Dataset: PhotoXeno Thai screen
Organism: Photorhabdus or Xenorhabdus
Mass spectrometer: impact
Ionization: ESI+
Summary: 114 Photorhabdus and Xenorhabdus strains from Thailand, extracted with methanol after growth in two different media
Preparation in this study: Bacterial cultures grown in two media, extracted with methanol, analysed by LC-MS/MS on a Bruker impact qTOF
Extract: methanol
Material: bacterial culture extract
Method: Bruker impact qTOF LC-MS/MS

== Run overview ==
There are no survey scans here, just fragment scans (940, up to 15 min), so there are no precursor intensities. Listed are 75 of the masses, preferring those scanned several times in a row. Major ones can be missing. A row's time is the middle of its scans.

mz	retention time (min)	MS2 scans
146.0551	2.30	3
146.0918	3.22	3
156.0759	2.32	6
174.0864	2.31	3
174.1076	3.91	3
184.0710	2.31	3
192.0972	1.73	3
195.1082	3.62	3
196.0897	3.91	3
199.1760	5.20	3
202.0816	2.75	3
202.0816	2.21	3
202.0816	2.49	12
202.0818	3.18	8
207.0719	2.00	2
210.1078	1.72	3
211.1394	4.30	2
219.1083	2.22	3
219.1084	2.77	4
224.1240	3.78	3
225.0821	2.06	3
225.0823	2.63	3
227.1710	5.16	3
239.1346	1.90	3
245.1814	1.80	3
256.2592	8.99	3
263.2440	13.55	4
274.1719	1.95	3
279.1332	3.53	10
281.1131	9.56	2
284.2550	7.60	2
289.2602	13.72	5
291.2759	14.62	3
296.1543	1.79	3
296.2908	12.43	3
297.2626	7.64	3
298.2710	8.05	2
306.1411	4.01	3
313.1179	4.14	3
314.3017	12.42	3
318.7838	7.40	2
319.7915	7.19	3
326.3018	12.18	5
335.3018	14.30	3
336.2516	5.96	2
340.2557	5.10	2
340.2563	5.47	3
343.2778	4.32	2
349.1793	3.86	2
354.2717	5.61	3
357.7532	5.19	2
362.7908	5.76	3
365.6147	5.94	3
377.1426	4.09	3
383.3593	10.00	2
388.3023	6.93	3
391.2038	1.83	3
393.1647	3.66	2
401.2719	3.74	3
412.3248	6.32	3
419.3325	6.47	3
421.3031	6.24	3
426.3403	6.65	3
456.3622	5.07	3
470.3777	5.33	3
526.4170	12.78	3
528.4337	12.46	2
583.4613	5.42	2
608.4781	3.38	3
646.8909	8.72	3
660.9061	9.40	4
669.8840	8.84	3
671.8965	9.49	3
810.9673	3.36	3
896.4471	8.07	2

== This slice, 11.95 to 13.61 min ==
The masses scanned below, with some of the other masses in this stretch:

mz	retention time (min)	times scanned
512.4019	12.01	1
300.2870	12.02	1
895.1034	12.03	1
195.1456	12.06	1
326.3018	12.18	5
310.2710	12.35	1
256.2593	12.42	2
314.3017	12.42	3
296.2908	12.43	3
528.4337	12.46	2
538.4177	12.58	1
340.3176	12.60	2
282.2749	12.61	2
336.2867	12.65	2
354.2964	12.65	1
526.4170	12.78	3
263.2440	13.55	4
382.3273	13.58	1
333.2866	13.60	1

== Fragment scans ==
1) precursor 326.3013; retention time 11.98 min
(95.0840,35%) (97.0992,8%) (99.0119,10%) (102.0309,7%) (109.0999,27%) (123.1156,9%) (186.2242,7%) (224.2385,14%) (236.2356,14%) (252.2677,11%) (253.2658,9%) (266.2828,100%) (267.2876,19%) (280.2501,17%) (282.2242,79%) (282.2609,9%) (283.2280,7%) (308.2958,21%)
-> Ion formula C20H40NO2+; adduct and structure open. Estimated probability 0.91.
Peak assignments: m/z 308.2958 C20H38NO+ loss of H2O | m/z 266.2828 C18H36N+ loss of C2H4O2 | m/z 252.2677 C17H34N+ loss of C3H6O2 | m/z 236.2356 C16H30N+ loss of C4H10O2 | m/z 224.2385 C15H30N+ | m/z 123.1156 C9H15+ | m/z 109.0999 C8H13+ | m/z 97.0992 C7H13+ | m/z 95.0840 C7H11+

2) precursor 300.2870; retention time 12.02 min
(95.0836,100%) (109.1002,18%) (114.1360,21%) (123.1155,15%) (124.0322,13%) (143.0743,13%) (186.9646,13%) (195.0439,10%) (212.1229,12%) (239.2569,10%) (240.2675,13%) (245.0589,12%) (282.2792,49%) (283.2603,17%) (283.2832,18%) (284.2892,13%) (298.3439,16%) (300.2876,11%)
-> Ion formula C18H38NO2+; adduct and structure open. Estimated probability 0.98.
Peak assignments: m/z 300.2876 precursor | m/z 283.2603 C18H35O2+ loss of NH3 | m/z 282.2792 C18H36NO+ loss of H2O | m/z 240.2675 C16H34N+ loss of C2H4O2 | m/z 123.1155 C9H15+ | m/z 109.1002 C8H13+ | m/z 95.0836 C7H11+
Candidates for C18H37NO2 [M+H]+, with the chance of each: Palmitoylethanolamide, CCCCCCCCCCCCCCCC(=O)NCCO 7% | not listed 93%

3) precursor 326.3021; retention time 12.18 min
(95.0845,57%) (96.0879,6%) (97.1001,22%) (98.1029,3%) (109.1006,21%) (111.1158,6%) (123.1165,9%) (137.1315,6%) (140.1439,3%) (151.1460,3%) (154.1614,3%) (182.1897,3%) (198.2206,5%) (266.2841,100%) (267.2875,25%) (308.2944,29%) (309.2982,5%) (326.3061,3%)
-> Tentative composition C20H40NO2+. Estimated probability 0.79.
Peak assignments: m/z 326.3061 precursor | m/z 308.2944 C20H38NO+ loss of H2O | m/z 266.2841 C18H36N+ loss of C2H4O2 | m/z 198.2206 C13H28N+ | m/z 137.1315 C10H17+ | m/z 123.1165 C9H15+ | m/z 111.1158 C8H15+ | m/z 109.1006 C8H13+ | m/z 97.1001 C7H13+ | m/z 95.0845 C7H11+

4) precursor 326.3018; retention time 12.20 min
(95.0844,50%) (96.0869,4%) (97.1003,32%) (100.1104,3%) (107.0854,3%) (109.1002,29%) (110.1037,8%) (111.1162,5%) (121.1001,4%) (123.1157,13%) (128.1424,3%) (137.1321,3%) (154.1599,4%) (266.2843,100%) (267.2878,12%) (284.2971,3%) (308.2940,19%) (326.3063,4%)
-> Tentative composition C20H40NO2+. Estimated probability 0.79.
Peak assignments: m/z 326.3063 precursor | m/z 308.2940 C20H38NO+ loss of H2O | m/z 266.2843 C18H36N+ loss of C2H4O2 | m/z 123.1157 C9H15+ | m/z 111.1162 C8H15+ | m/z 109.1002 C8H13+ | m/z 97.1003 C7H13+ | m/z 95.0844 C7H11+

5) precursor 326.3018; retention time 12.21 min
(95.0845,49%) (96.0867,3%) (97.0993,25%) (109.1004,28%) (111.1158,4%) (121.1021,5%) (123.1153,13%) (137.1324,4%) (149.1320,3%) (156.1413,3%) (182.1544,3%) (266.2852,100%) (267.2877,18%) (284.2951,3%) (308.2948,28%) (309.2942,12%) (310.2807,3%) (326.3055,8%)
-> Tentative composition C20H40NO2+. Estimated probability 0.79.
Peak assignments: m/z 326.3055 precursor | m/z 308.2948 C20H38NO+ loss of H2O | m/z 266.2852 C18H36N+ loss of C2H4O2 | m/z 123.1153 C9H15+ | m/z 121.1021 C9H13+ | m/z 109.1004 C8H13+ | m/z 97.0993 C7H13+ | m/z 95.0845 C7H11+

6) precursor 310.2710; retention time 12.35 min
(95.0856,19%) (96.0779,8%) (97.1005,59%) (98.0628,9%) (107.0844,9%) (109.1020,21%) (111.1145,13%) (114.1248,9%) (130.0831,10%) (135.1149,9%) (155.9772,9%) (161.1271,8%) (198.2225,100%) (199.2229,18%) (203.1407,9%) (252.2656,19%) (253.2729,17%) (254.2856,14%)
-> Tentative composition C19H36NO2+. Estimated probability 0.73.
Peak assignments: m/z 254.2856 C17H36N+ loss of C2O2 | m/z 252.2656 C17H34N+ loss of C2H2O2 | m/z 198.2225 C13H28N+ | m/z 135.1149 C10H15+ | m/z 111.1145 C8H15+ | m/z 109.1020 C8H13+ | m/z 107.0844 C8H11+ | m/z 97.1005 C7H13+ | m/z 95.0856 C7H11+
Candidates for C19H35NO2 [M+H]+, with the chance of each: dicyclomine, CCN(CC)CCOC(=O)C1(C2CCCCC2)CCCCC1 20% | not listed 80%

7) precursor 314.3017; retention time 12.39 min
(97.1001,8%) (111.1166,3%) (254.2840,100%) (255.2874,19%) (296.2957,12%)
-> C19H40NO2+; most likely C19H39NO2 as [M+H]+. No structure assigned. Estimated probability 0.99. Likely class: Carboxylic acids and derivatives.
Peak assignments: m/z 296.2957 C19H38NO+ loss of H2O | m/z 254.2840 C17H36N+ loss of C2H4O2 | m/z 97.1001 C7H13+
Candidates for C19H39NO2 [M+H]+, with the chance of each: CCCCCCCCCCCCCCC(O)C(C)NC(C)=O (in silico) 10% | not listed 90%

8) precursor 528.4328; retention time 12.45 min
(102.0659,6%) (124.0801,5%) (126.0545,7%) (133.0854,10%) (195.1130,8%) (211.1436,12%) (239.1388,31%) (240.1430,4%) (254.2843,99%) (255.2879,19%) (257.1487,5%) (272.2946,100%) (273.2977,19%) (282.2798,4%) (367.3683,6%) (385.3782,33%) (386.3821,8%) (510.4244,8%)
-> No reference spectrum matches. Tentative formulas, best first: C29H58N3O5+, score 0.18.

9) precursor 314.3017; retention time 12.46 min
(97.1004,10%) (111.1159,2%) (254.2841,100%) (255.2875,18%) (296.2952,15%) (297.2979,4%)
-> C19H40NO2+; most likely C19H39NO2 as [M+H]+. No structure assigned. Estimated probability 0.99. Likely class: Carboxylic acids and derivatives.
Peak assignments: m/z 296.2952 C19H38NO+ loss of H2O | m/z 254.2841 C17H36N+ loss of C2H4O2 | m/z 97.1004 C7H13+
Candidates for C19H39NO2 [M+H]+, with the chance of each: CCCCCCCCCCCCCCC(O)C(C)NC(C)=O (in silico) 10% | not listed 90%

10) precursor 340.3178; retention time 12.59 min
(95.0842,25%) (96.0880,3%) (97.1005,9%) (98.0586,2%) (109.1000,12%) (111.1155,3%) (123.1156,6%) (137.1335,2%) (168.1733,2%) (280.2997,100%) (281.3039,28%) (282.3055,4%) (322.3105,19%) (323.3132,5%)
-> C21H42NO2+; most likely C21H41NO2 as [M+H]+. No structure assigned. Estimated probability 0.97.
Peak assignments: m/z 322.3105 C21H40NO+ loss of H2O | m/z 280.2997 C19H38N+ loss of C2H4O2 | m/z 123.1156 C9H15+ | m/z 109.1000 C8H13+ | m/z 97.1005 C7H13+ | m/z 95.0842 C7H11+

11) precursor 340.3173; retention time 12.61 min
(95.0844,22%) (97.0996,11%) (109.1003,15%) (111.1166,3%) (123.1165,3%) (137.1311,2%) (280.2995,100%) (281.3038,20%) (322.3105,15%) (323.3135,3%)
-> C21H42NO2+; most likely C21H41NO2 as [M+H]+. No structure assigned. Estimated probability 0.97.
Peak assignments: m/z 322.3105 C21H40NO+ loss of H2O | m/z 280.2995 C19H38N+ loss of C2H4O2 | m/z 109.1003 C8H13+ | m/z 97.0996 C7H13+ | m/z 95.0844 C7H11+

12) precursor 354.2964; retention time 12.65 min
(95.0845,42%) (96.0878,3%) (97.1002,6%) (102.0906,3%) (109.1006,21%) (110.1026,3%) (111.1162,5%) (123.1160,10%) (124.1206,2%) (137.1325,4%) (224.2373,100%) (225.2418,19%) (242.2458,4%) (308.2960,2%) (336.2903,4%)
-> Ion formula C21H40NO3+; adduct and structure open. Estimated probability 0.99.
Peak assignments: m/z 336.2903 C21H38NO2+ loss of H2O | m/z 242.2458 C15H32NO+ | m/z 224.2373 C15H30N+ | m/z 123.1160 C9H15+ | m/z 111.1162 C8H15+ | m/z 109.1006 C8H13+ | m/z 97.1002 C7H13+ | m/z 95.0845 C7H11+

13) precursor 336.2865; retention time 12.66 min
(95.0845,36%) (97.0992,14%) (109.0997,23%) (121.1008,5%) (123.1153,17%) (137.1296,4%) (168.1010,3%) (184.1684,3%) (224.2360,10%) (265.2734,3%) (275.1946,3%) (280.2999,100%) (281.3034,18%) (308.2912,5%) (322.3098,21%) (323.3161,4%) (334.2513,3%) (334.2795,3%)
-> Ion formula C21H38NO2+; adduct and structure open. Another ion of the same compound would help confirm this. Estimated probability 0.91.
Peak assignments: m/z 308.2912 C20H38NO+ loss of CO | m/z 280.2999 C19H38N+ loss of C2O2 | m/z 224.2360 C15H30N+ | m/z 123.1153 C9H15+ | m/z 121.1008 C9H13+ | m/z 109.0997 C8H13+ | m/z 97.0992 C7H13+ | m/z 95.0845 C7H11+

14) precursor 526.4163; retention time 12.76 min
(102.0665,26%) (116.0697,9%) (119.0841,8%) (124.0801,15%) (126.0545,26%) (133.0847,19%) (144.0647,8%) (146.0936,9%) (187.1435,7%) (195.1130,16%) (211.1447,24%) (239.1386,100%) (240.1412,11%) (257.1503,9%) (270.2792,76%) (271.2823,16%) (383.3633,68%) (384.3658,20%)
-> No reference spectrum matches. Tentative formulas, best first: C29H56N3O5+, score 0.15. Small ions: 116.0697 C5H10NO2+.

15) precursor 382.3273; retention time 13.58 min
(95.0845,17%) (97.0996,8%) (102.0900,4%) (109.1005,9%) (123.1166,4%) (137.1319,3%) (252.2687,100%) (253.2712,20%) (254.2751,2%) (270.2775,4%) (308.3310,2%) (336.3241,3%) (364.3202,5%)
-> Ion formula C23H44NO3+; adduct and structure open. Estimated probability 0.97.
Peak assignments: m/z 364.3202 C23H42NO2+ loss of H2O | m/z 270.2775 C17H36NO+ | m/z 252.2687 C17H34N+ | m/z 109.1005 C8H13+ | m/z 102.0900 C5H12NO+ | m/z 97.0996 C7H13+ | m/z 95.0845 C7H11+

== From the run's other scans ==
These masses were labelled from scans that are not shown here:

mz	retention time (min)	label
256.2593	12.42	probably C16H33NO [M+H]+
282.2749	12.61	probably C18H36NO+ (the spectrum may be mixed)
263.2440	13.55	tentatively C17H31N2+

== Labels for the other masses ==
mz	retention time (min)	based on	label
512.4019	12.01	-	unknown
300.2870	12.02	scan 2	C18H38NO2+
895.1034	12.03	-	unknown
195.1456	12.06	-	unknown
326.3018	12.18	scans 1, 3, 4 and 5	C20H40NO2+
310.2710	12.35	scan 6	tentatively C19H36NO2+
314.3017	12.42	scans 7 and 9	probably C19H39NO2 [M+H]+
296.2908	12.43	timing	probably [M+H-H2O]+ of the molecule that gives 314.3017 (C19H39NO2)
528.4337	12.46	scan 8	unknown
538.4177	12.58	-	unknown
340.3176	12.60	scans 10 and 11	probably C21H41NO2 [M+H]+
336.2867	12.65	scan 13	probably C21H38NO2+
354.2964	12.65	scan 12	C21H40NO3+
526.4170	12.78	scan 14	unknown
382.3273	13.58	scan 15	C23H44NO3+
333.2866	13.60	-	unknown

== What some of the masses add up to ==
- At 12.42 min, 2 masses probably come from one molecule, C19H39NO2: 314.3017 [M+H]+ and 296.2908 [M+H-H2O]+.